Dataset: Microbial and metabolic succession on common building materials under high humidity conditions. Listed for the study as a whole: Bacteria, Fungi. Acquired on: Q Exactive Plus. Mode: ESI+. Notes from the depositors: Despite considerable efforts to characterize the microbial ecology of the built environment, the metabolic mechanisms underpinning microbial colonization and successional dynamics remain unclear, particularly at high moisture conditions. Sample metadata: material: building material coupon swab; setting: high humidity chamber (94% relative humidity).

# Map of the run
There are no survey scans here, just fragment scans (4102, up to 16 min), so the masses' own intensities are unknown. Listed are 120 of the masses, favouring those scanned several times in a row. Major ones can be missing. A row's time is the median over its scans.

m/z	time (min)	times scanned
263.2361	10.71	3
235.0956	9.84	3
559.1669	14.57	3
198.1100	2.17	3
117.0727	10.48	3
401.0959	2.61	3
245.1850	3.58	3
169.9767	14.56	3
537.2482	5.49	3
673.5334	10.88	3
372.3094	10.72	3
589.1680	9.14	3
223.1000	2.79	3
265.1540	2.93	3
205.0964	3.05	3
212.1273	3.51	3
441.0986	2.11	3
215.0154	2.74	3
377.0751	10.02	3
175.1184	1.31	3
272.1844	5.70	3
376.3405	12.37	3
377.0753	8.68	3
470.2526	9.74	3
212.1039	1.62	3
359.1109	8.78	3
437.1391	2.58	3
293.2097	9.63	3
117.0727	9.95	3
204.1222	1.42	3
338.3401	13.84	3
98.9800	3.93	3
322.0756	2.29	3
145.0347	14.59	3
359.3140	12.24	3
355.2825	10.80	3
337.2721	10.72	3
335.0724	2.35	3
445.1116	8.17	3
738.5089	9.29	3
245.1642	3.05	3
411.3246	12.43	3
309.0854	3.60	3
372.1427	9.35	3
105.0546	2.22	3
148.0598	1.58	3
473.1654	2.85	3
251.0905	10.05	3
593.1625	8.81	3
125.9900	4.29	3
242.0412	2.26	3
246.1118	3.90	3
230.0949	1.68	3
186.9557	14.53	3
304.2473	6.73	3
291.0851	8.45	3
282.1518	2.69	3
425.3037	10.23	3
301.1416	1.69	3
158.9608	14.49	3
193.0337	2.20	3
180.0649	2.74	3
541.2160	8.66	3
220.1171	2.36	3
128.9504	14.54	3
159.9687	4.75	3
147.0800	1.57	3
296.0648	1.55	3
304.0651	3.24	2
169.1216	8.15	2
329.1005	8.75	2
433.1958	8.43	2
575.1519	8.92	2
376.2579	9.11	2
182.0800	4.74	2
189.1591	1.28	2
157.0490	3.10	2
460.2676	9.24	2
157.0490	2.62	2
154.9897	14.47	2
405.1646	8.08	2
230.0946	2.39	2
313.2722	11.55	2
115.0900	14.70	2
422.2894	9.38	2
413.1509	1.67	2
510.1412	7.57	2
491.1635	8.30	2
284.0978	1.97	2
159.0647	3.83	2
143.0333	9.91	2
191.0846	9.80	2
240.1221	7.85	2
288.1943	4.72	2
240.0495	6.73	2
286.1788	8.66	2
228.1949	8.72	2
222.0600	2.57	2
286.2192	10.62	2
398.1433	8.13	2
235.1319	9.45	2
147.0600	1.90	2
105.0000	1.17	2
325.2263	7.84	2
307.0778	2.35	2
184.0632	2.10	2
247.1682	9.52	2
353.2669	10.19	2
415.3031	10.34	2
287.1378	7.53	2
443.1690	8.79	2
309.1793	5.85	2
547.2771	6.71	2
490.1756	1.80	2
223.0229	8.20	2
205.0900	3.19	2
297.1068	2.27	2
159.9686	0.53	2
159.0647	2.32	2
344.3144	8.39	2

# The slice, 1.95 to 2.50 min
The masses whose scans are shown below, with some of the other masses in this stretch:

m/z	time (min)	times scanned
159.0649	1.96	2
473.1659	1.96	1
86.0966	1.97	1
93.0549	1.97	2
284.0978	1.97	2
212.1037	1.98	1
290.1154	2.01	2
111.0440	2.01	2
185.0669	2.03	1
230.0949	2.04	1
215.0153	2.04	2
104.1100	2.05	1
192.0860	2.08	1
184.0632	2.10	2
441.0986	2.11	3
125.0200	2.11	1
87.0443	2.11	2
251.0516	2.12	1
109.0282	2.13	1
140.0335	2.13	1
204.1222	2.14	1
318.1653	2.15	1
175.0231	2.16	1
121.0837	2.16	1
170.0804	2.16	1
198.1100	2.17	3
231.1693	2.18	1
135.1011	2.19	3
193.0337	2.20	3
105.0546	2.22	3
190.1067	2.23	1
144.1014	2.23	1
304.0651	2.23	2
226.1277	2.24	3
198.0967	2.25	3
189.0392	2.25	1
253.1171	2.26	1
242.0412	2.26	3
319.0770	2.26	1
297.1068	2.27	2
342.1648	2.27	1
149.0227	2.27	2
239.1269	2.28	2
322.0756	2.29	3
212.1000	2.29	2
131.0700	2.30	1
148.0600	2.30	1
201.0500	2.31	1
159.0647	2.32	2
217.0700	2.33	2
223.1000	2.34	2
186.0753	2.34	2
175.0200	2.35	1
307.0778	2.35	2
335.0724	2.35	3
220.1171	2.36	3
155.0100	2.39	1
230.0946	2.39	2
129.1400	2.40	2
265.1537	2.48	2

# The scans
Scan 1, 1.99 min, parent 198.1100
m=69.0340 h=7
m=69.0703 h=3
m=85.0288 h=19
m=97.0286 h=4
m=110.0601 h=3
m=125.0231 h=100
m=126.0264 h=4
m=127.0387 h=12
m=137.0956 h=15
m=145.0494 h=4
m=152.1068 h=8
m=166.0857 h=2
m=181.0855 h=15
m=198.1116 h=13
Best ion formula, uncertain: C10H16NO3+. (p = 0.86).
Peaks: 69.0340 = C4H5O+ | 85.0288 = C4H5O2+ | 97.0286 = C5H5O2+ | 125.0231 = C6H5O3+ loss of C4H11N | 127.0387 = C6H7O3+ loss of C4H9N | 137.0956 = C9H13O+ loss of CH3NO2 | 152.1068 = C9H14NO+ loss of CH2O2 | 181.0855 = C10H13O3+ loss of NH3 | 198.1116 = C10H16NO3+ (precursor)

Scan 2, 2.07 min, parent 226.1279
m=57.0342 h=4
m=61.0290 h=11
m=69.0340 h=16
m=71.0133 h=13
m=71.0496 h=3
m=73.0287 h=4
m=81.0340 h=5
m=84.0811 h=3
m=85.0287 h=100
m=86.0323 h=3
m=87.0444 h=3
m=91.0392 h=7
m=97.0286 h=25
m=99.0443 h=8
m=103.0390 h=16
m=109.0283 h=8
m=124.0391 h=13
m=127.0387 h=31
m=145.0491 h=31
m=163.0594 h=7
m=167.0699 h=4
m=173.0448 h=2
Tentatively Eleutheroside C, CCOC1OC(CO)C(O)C(O)C1O or a related isomer (C8H16O6, [M+NH4]+). (p = 0.62). Likely class: Organooxygen compounds.
Peaks: 57.0342 = C3H5O+ | 61.0290 = C2H5O2+ | 69.0340 = C4H5O+ | 71.0133 = C3H3O2+ | 73.0287 = C3H5O2+ | 81.0340 = C5H5O+ | 85.0287 = C4H5O2+ | 91.0392 = C3H7O3+ | 97.0286 = C5H5O2+ | 99.0443 = C5H7O2+ | 103.0390 = C4H7O3+ | 109.0283 = C6H5O2+ | 127.0387 = C6H7O3+ | 145.0491 = C6H9O4+ | 163.0594 = C6H11O5+

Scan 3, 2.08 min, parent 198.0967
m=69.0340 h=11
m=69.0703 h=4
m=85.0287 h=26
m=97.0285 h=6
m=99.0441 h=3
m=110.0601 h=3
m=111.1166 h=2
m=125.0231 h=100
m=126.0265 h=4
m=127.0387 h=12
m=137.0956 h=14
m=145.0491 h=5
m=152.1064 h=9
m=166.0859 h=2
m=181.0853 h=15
Best ion formula, uncertain: C6H16NO6+. Much of the strong signal is not assigned to this ion.

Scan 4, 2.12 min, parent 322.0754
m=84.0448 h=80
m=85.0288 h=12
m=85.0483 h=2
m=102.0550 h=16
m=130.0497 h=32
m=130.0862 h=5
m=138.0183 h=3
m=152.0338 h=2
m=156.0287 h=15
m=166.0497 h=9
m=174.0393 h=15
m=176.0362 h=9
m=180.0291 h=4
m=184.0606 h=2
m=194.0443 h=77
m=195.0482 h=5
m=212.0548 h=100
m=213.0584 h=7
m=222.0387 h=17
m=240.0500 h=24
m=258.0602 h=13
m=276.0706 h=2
Ion C11H16NO10+, likely [M+H]+ of C11H15NO10; structure open. (p = 1.00). Likely class: Carboxylic acids and derivatives.
Peaks: 84.0448 = C4H6NO+ | 85.0288 = C4H5O2+ | 102.0550 = C4H8NO2+ | 130.0497 = C5H8NO3+ | 130.0862 = C6H12NO2+ | 156.0287 = C6H6NO4+ | 166.0497 = C8H8NO3+ | 174.0393 = C6H8NO5+ | 194.0443 = C9H8NO4+ | 212.0548 = C9H10NO5+ | 222.0387 = C10H8NO5+ | 240.0500 = C10H10NO6+ | 258.0602 = C10H12NO7+ loss of CH2O2 + H2O

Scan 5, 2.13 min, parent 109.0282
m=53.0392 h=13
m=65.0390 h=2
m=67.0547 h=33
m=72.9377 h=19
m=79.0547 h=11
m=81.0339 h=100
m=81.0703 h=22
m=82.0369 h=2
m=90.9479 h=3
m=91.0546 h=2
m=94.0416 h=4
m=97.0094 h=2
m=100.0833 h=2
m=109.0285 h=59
Composition C6H5O2+; not identified further. (p = 0.96).
Peaks: 53.0392 = C4H5+ loss of C2O2 | 81.0339 = C5H5O+ loss of CO | 109.0285 = C6H5O2+ (precursor)
Ranked candidates: 1,4-benzoquinone, O=C1C=CC(=O)C=C1 as [M+H]+, p=45% | 1,2-Benzoquinone, O=C1C=CC=CC1=O as [M+H]+, p=16% | Pyrogallol, Oc1cccc(O)c1O as [M+H-H2O]+, p=4% | Hydroxyquinol, Oc1ccc(O)c(O)c1 as [M+H-H2O]+, p=4% | other, p=31%

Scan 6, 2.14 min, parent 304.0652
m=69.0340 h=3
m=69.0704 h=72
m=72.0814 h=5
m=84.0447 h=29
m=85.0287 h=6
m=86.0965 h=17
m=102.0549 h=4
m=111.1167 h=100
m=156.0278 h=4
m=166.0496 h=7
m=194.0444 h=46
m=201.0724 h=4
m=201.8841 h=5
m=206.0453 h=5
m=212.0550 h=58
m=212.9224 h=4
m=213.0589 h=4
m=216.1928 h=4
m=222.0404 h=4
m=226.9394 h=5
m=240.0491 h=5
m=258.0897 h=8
Best ion formula, uncertain: C11H14NO9+. (p = 0.68).
Peaks: 69.0704 = C5H9+ | 72.0814 = C4H10N+ | 84.0447 = C4H6NO+ | 85.0287 = C4H5O2+ | 102.0549 = C4H8NO2+ | 166.0496 = C8H8NO3+ | 194.0444 = C9H8NO4+ | 206.0453 = C10H8NO4+ | 212.0550 = C9H10NO5+ loss of C2H4O4 | 222.0404 = C10H8NO5+ | 240.0491 = C10H10NO6+ loss of CH2O2 + H2O

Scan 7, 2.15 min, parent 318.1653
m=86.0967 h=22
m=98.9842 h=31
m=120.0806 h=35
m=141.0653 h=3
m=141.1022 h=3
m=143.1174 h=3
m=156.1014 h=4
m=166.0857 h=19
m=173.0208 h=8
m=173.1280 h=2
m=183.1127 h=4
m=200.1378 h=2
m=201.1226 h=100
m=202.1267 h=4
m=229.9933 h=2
Ion C13H24N3O6+, likely [M+H]+ of C13H23N3O6; structure open. (p = 0.98).
Peaks: 86.0967 = C5H12N+ | 120.0806 = C8H10N+ | 166.0857 = C9H12NO2+ | 201.1226 = C9H17N2O3+
Ranked candidates for C13H23N3O6 [M+H]+: Asp-Ile-Ala, CCC(C)C(NC(=O)C(N)CC(=O)O)C(=O)NC(C)C(=O)O, p=8% | Leu-Asp-Ala, CC(C)CC(N)C(=O)NC(CC(=O)O)C(=O)NC(C)C(=O)O, p=5% | other, p=87%

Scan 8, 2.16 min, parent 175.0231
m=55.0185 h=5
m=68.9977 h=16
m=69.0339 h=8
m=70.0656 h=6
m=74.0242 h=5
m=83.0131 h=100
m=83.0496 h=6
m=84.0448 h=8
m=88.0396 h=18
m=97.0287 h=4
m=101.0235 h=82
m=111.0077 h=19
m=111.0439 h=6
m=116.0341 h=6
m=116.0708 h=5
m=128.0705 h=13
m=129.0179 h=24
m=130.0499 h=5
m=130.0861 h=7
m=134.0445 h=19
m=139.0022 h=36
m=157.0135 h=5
Composition C6H7O6+; not identified further. (p = 1.00).
Peaks: 55.0185 = C3H3O+ | 68.9977 = C3HO2+ | 69.0339 = C4H5O+ | 83.0131 = C4H3O2+ loss of C2H4O4 | 97.0287 = C5H5O2+ loss of CH2O4 | 101.0235 = C4H5O3+ loss of C2H2O3 | 111.0077 = C5H3O3+ loss of CH2O2 + H2O | 129.0179 = C5H5O4+ loss of CH2O2 | 157.0135 = C6H5O5+ loss of H2O

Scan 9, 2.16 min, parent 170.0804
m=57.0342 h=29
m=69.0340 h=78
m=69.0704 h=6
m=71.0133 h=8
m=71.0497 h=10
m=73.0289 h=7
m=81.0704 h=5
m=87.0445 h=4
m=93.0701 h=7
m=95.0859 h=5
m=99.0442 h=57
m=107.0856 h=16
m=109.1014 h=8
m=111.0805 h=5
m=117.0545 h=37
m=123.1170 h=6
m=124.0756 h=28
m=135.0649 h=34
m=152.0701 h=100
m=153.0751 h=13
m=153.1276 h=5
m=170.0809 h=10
Ion C8H12NO3+, likely [M+H]+ of C8H11NO3; structure open. (p = 0.76).
Peaks: 57.0342 = C3H5O+ | 69.0340 = C4H5O+ | 69.0704 = C5H9+ | 71.0133 = C3H3O2+ loss of C5H9NO | 71.0497 = C4H7O+ loss of C4H5NO2 | 73.0289 = C3H5O2+ loss of C5H7NO | 81.0704 = C6H9+ loss of C2H3NO3 | 87.0445 = C4H7O2+ loss of C4H5NO | 93.0701 = C7H9+ loss of CH3NO3 | 95.0859 = C7H11+ loss of CHNO3 | 99.0442 = C5H7O2+ loss of C3H5NO | 111.0805 = C7H11O+ loss of CHNO2 | 117.0545 = C5H9O3+ loss of C3H3N | 124.0756 = C7H10NO+ loss of CH2O2 | 152.0701 = C8H10NO2+ loss of H2O | 170.0809 = C8H12NO3+ (precursor)

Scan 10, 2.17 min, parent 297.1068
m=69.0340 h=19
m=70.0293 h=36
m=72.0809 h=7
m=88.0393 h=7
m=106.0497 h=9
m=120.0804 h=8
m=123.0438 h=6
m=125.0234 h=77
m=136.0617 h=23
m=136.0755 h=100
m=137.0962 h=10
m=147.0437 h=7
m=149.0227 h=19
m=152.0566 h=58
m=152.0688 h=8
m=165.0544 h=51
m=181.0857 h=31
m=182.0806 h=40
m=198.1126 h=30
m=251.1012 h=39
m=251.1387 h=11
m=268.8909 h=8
Ion C13H17N2O6+, likely [M+H]+ of C13H16N2O6; structure open. (p = 0.93).
Peaks: 69.0340 = C4H5O+ | 70.0293 = C3H4NO+ | 72.0809 = C4H10N+ | 88.0393 = C3H6NO2+ | 106.0497 = C3H8NO3+ | 120.0804 = C8H10N+ | 123.0438 = C7H7O2+ | 125.0234 = C6H5O3+ | 136.0755 = C8H10NO+ | 137.0962 = C9H13O+ | 147.0437 = C9H7O2+ | 149.0227 = C8H5O3+ | 165.0544 = C9H9O3+ | 181.0857 = C10H13O3+ | 182.0806 = C9H12NO3+ | 198.1126 = C10H16NO3+ loss of C3HNO3 | 251.1012 = C12H15N2O4+ loss of CH2O2
Ranked candidates for C13H16N2O6 [M+H]+: NC(CC(=O)NC(Cc1ccc(O)cc1)C(=O)O)C(=O)O, p=35% | Aspartyltyrosine, NC(CC(=O)O)C(=O)NC(Cc1ccc(O)cc1)C(=O)O, p=19% | other, p=46%

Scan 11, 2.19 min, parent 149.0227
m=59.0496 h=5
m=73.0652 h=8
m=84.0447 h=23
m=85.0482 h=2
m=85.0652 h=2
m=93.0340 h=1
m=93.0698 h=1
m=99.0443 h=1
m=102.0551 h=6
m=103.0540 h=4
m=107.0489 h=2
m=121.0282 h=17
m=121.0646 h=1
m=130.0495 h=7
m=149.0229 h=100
Best ion formula, uncertain: C8H5O3+.

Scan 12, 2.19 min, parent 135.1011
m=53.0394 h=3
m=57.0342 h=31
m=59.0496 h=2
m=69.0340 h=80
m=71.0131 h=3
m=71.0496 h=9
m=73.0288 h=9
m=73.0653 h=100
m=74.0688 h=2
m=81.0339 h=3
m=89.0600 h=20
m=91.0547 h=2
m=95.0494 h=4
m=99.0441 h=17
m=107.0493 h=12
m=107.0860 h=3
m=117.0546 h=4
Likely 2-(2-Ethoxyethoxy)ethanol, CCOCCOCCO (C6H14O3, [M+H]+). (p = 0.77). Likely class: Organooxygen compounds.
Peaks: 57.0342 = C3H5O+ | 69.0340 = C4H5O+ | 71.0496 = C4H7O+ | 73.0288 = C3H5O2+ | 73.0653 = C4H9O+ (piece *CCOCC) | 89.0600 = C4H9O2+ loss of C2H6O
Ranked candidates for C6H14O3 [M+H]+: 2-(2-Ethoxyethoxy)ethanol, CCOCCOCCO, p=77% | other, p=23%

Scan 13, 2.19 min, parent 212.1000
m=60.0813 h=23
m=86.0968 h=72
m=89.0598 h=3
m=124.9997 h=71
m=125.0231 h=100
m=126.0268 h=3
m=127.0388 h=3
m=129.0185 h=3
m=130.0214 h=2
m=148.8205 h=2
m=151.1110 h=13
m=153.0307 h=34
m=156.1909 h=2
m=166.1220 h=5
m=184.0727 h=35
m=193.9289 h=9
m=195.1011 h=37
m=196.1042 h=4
Low-mass fragments fit 86.0968 C5H12N+, 60.0813 C3H10N+.

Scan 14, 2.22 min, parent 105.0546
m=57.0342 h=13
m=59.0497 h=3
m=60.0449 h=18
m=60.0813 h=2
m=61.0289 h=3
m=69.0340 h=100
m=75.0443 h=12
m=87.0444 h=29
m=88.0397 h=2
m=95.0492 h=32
Ion C4H9O3+, likely [M+H]+ of C4H8O3; structure open. (p = 0.96).
Peaks: 57.0342 = C3H5O+ loss of CH4O2 | 69.0340 = C4H5O+ loss of 2 H2O | 75.0443 = C3H7O2+ loss of CH2O | 87.0444 = C4H7O2+ loss of H2O

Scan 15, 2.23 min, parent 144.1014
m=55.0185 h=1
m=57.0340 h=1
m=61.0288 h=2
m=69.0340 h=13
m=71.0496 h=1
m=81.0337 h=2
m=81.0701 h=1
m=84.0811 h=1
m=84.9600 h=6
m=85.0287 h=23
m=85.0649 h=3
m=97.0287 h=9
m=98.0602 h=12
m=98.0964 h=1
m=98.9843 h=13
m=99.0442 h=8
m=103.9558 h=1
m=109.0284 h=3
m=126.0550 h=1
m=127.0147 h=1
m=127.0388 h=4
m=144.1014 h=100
Composition C7H14NO2+; not identified further. (p = 0.97).
Peaks: 57.0340 = C3H5O+ loss of C4H9NO | 61.0288 = C2H5O2+ loss of C5H9N | 69.0340 = C4H5O+ loss of C3H9NO | 71.0496 = C4H7O+ loss of C3H7NO | 81.0337 = C5H5O+ | 85.0287 = C4H5O2+ loss of C3H9N | 85.0649 = C5H9O+ loss of C2H5NO | 98.0602 = C5H8NO+ loss of C2H6O | 98.0964 = C6H12N+ loss of CH2O2 | 99.0442 = C5H7O2+ loss of C2H7N | 144.1014 = C7H14NO2+ (precursor)

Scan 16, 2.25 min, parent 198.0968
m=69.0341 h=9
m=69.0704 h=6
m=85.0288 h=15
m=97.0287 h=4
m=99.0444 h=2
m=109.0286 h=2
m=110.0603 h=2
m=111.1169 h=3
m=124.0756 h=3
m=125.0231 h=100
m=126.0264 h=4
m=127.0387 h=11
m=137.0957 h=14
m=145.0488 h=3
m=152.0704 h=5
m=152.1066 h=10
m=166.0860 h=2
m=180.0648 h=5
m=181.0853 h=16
Best ion formula, uncertain: C6H16NO6+. Much of the strong signal is not assigned to this ion.

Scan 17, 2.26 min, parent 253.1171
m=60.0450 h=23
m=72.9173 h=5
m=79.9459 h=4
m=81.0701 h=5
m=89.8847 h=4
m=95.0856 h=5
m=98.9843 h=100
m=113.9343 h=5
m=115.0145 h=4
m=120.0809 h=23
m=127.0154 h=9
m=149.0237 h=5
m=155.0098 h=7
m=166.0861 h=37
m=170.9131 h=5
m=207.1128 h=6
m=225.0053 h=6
Composition C12H17N2O4+; not identified further. This scan alone may not settle the call. Much of the strong signal is not assigned to this ion.

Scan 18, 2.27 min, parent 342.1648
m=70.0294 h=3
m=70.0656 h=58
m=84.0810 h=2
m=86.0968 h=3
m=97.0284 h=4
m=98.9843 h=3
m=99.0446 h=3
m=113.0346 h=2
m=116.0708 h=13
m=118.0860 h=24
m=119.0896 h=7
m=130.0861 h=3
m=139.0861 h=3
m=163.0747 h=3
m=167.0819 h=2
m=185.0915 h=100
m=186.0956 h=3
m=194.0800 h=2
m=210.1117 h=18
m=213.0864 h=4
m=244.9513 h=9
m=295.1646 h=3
Best ion formula, uncertain: C15H24N3O6+. (p = 0.59).
Peaks: 70.0656 = C4H8N+ | 97.0284 = C5H5O2+ | 116.0708 = C5H10NO2+ | 118.0860 = C5H12NO2+ | 185.0915 = C8H13N2O3+ | 210.1117 = C11H16NO3+

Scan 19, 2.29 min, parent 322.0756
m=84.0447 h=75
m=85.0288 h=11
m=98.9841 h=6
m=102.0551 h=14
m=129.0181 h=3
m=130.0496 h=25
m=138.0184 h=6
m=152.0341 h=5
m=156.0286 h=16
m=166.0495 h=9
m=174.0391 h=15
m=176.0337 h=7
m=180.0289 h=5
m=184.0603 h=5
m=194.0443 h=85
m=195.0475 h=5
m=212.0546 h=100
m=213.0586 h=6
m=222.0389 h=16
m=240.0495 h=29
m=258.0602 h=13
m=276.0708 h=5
Ion C11H16NO10+, likely [M+H]+ of C11H15NO10; structure open. (p = 1.00). Likely class: Carboxylic acids and derivatives.
Peaks: 84.0447 = C4H6NO+ | 85.0288 = C4H5O2+ | 102.0551 = C4H8NO2+ | 130.0496 = C5H8NO3+ | 138.0184 = C6H4NO3+ | 152.0341 = C7H6NO3+ | 156.0286 = C6H6NO4+ | 166.0495 = C8H8NO3+ | 174.0391 = C6H8NO5+ | 176.0337 = C9H6NO3+ | 180.0289 = C8H6NO4+ | 184.0603 = C8H10NO4+ | 194.0443 = C9H8NO4+ | 212.0546 = C9H10NO5+ | 222.0389 = C10H8NO5+ | 240.0495 = C10H10NO6+ | 258.0602 = C10H12NO7+ loss of CH2O2 + H2O | 276.0708 = C10H14NO8+ loss of CH2O2

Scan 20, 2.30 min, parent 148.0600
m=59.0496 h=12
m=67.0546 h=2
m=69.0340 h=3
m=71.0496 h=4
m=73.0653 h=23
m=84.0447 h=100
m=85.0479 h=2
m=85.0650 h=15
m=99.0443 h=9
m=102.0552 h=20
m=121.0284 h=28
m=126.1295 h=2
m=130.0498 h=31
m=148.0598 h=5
C5H9NO4, seen as [M+H]+; assigned to glutamic acid, NC(CCC(=O)O)C(=O)O. (p = 0.91). Likely class: Carboxylic acids and derivatives.
Peaks: 59.0496 = C3H7O+ loss of C2H3NO3 | 71.0496 = C4H7O+ loss of CH3NO3 | 73.0653 = C4H9O+ loss of CHNO3 | 84.0447 = C4H6NO+ loss of CH2O2 + H2O | 102.0552 = C4H8NO2+ loss of CH2O2 | 130.0498 = C5H8NO3+ loss of H2O | 148.0598 = C5H10NO4+ (precursor)
Ranked candidates for C5H9NO4 [M+H]+: glutamic acid, NC(CCC(=O)O)C(=O)O, p=91% | other, p=9%

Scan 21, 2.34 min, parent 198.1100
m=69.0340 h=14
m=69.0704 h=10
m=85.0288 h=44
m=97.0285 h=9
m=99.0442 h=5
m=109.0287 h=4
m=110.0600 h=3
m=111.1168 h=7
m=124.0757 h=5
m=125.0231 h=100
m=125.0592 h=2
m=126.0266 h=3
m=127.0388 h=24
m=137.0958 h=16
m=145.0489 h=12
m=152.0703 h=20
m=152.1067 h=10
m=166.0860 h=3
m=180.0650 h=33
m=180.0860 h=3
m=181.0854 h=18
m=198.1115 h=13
Low-mass fragments fit 152.0703 C8H10NO2+, 69.0704 C5H9+.

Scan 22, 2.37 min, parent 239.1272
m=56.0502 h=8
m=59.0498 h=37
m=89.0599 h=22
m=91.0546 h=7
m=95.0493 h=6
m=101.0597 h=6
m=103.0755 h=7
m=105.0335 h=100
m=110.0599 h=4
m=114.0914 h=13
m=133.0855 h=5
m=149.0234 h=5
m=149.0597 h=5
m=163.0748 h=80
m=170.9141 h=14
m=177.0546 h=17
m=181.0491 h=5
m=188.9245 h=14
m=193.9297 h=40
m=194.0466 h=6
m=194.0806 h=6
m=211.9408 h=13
Ion C13H19O4+, likely [M+H]+ of C13H18O4; structure open. (p = 0.93).
Peaks: 59.0498 = C3H7O+ | 89.0599 = C4H9O2+ | 91.0546 = C7H7+ | 95.0493 = C6H7O+ | 101.0597 = C5H9O2+ | 103.0755 = C5H11O2+ | 105.0335 = C7H5O+ | 133.0855 = C6H13O3+ | 149.0597 = C9H9O2+ loss of C4H10O2 | 163.0748 = C10H11O2+ loss of C3H8O2 | 177.0546 = C10H9O3+ | 181.0491 = C9H9O4+ loss of C4H10
Ranked candidates for C13H18O4 [M+H]+: 2-[2-(2-methoxyethoxy)ethoxy]-1-phenylethanone, COCCOCCOCC(=O)c1ccccc1, p=14% | 1-(2-hydroxypropoxy)propan-2-yl benzoate, CC(O)COCC(C)OC(=O)c1ccccc1, p=9% | other, p=77%

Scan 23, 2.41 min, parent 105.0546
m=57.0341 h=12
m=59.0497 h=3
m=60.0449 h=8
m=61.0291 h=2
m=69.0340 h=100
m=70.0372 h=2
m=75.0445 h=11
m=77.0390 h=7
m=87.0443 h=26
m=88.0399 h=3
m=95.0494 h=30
Ion C4H9O3+, likely [M+H]+ of C4H8O3; structure open. (p = 0.96).
Peaks: 57.0341 = C3H5O+ loss of CH4O2 | 69.0340 = C4H5O+ loss of 2 H2O | 75.0445 = C3H7O2+ loss of CH2O | 87.0443 = C4H7O2+ loss of H2O

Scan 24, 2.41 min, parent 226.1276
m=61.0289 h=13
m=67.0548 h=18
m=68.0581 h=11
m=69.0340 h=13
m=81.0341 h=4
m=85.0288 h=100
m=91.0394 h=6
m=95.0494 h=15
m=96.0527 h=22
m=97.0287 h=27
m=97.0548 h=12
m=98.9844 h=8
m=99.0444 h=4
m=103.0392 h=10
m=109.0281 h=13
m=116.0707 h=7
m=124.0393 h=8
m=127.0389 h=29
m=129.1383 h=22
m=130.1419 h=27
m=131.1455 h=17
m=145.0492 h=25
Ion C8H20NO6+, likely [M+NH4]+ of C8H16O6; structure open. (p = 0.94). Likely class: Organooxygen compounds.
Peaks: 61.0289 = C2H5O2+ | 67.0548 = C5H7+ | 69.0340 = C4H5O+ | 81.0341 = C5H5O+ | 85.0288 = C4H5O2+ | 91.0394 = C3H7O3+ | 95.0494 = C6H7O+ | 97.0287 = C5H5O2+ | 99.0444 = C5H7O2+ | 103.0392 = C4H7O3+ | 109.0281 = C6H5O2+ | 127.0389 = C6H7O3+ | 145.0492 = C6H9O4+
Ranked candidates for C8H16O6 [M+NH4]+: Eleutheroside C, CCOC1OC(CO)C(O)C(O)C1O, p=27% | other, p=73%

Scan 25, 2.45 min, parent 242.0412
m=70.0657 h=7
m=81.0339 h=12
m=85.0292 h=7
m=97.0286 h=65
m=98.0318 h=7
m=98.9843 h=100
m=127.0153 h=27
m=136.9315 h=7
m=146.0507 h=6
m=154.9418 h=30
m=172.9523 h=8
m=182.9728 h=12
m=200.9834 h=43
Composition C6H13NO7P+; not identified further. (p = 0.92).
Peaks: 70.0657 = C4H8N+ | 81.0339 = C5H5O+ | 85.0292 = C4H5O2+ | 97.0286 = C5H5O2+ | 98.9843 = H4O4P+ | 127.0153 = C2H8O4P+

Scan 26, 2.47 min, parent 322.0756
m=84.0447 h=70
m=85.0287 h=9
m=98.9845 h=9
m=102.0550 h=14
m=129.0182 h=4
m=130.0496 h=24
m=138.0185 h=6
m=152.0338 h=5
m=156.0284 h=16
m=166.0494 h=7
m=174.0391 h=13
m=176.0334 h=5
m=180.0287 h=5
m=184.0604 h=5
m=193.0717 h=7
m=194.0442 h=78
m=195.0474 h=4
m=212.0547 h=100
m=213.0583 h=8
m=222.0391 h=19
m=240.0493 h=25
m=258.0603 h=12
Ion C11H16NO10+, likely [M+H]+ of C11H15NO10; structure open. (p = 1.00). Likely class: Carboxylic acids and derivatives.
Peaks: 84.0447 = C4H6NO+ | 85.0287 = C4H5O2+ | 102.0550 = C4H8NO2+ | 130.0496 = C5H8NO3+ | 138.0185 = C6H4NO3+ | 152.0338 = C7H6NO3+ | 156.0284 = C6H6NO4+ | 166.0494 = C8H8NO3+ | 174.0391 = C6H8NO5+ | 176.0334 = C9H6NO3+ | 180.0287 = C8H6NO4+ | 184.0604 = C8H10NO4+ | 194.0442 = C9H8NO4+ | 212.0547 = C9H10NO5+ | 222.0391 = C10H8NO5+ | 240.0493 = C10H10NO6+ | 258.0603 = C10H12NO7+ loss of CH2O2 + H2O

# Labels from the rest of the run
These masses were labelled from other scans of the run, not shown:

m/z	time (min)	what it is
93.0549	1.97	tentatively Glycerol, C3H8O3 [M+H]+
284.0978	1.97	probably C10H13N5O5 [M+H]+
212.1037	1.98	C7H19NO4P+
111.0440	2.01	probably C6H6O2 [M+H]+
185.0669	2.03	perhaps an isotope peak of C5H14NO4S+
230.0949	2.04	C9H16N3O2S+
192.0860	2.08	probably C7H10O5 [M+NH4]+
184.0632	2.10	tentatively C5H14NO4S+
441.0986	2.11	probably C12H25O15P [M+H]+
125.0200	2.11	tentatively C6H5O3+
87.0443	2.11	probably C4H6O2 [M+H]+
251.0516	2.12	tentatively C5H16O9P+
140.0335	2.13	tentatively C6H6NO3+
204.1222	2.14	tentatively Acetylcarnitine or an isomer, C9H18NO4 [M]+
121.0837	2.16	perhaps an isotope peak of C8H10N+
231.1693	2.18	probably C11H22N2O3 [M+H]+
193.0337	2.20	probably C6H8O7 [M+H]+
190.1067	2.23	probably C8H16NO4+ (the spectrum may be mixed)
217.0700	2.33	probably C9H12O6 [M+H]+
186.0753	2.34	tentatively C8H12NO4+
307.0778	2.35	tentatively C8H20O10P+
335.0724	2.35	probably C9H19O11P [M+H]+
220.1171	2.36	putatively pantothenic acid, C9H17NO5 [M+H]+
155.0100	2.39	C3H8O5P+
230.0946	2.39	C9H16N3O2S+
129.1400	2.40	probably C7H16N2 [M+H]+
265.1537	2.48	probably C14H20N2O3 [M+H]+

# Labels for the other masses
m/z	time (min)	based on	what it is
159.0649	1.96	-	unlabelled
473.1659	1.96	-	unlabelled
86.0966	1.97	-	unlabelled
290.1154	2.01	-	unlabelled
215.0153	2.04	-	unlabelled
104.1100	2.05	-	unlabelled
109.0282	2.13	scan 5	C6H5O2+
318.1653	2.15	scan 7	probably C13H23N3O6 [M+H]+
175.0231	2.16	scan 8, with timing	probably [M+H-H2O]+ of the molecule that gives 193.0337 (C6H8O7)
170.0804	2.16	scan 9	probably C8H11NO3 [M+H]+
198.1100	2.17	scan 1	tentatively C10H16NO3+
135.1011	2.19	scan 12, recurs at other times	likely 2-(2-Ethoxyethoxy)ethanol, C6H14O3 [M+H]+, usually a lab contaminant (perhaps background, or a peak's tail)
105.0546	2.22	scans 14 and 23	probably C4H8O3 [M+H]+
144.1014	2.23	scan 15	C7H14NO2+
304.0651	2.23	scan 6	tentatively C11H14NO9+
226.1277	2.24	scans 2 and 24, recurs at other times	tentatively Eleutheroside C or an isomer, C8H16O6 [M+NH4]+ (perhaps background, or a peak's tail)
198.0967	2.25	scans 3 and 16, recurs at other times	tentatively C6H16NO6+ (the spectrum may be mixed) (perhaps background, or a peak's tail)
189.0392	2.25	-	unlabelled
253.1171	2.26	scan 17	probably C12H17N2O4+ (the spectrum may be mixed)
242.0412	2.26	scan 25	C6H13NO7P+
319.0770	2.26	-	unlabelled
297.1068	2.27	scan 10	probably C13H16N2O6 [M+H]+
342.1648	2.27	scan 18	tentatively C15H24N3O6+
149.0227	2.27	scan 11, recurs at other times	tentatively C8H5O3+ (perhaps background, or a peak's tail)
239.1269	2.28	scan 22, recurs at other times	probably C13H18O4 [M+H]+ (perhaps background, or a peak's tail)
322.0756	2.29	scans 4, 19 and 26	probably C11H15NO10 [M+H]+
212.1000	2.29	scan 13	unlabelled
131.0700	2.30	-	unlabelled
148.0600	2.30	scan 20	glutamic acid, C5H9NO4 [M+H]+
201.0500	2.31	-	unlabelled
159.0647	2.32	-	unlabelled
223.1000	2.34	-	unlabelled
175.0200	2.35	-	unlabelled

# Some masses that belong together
- At 2.20 min, 2 masses probably come from one molecule, C6H8O7: 193.0337 [M+H]+ and 175.0231 [M+H-H2O]+.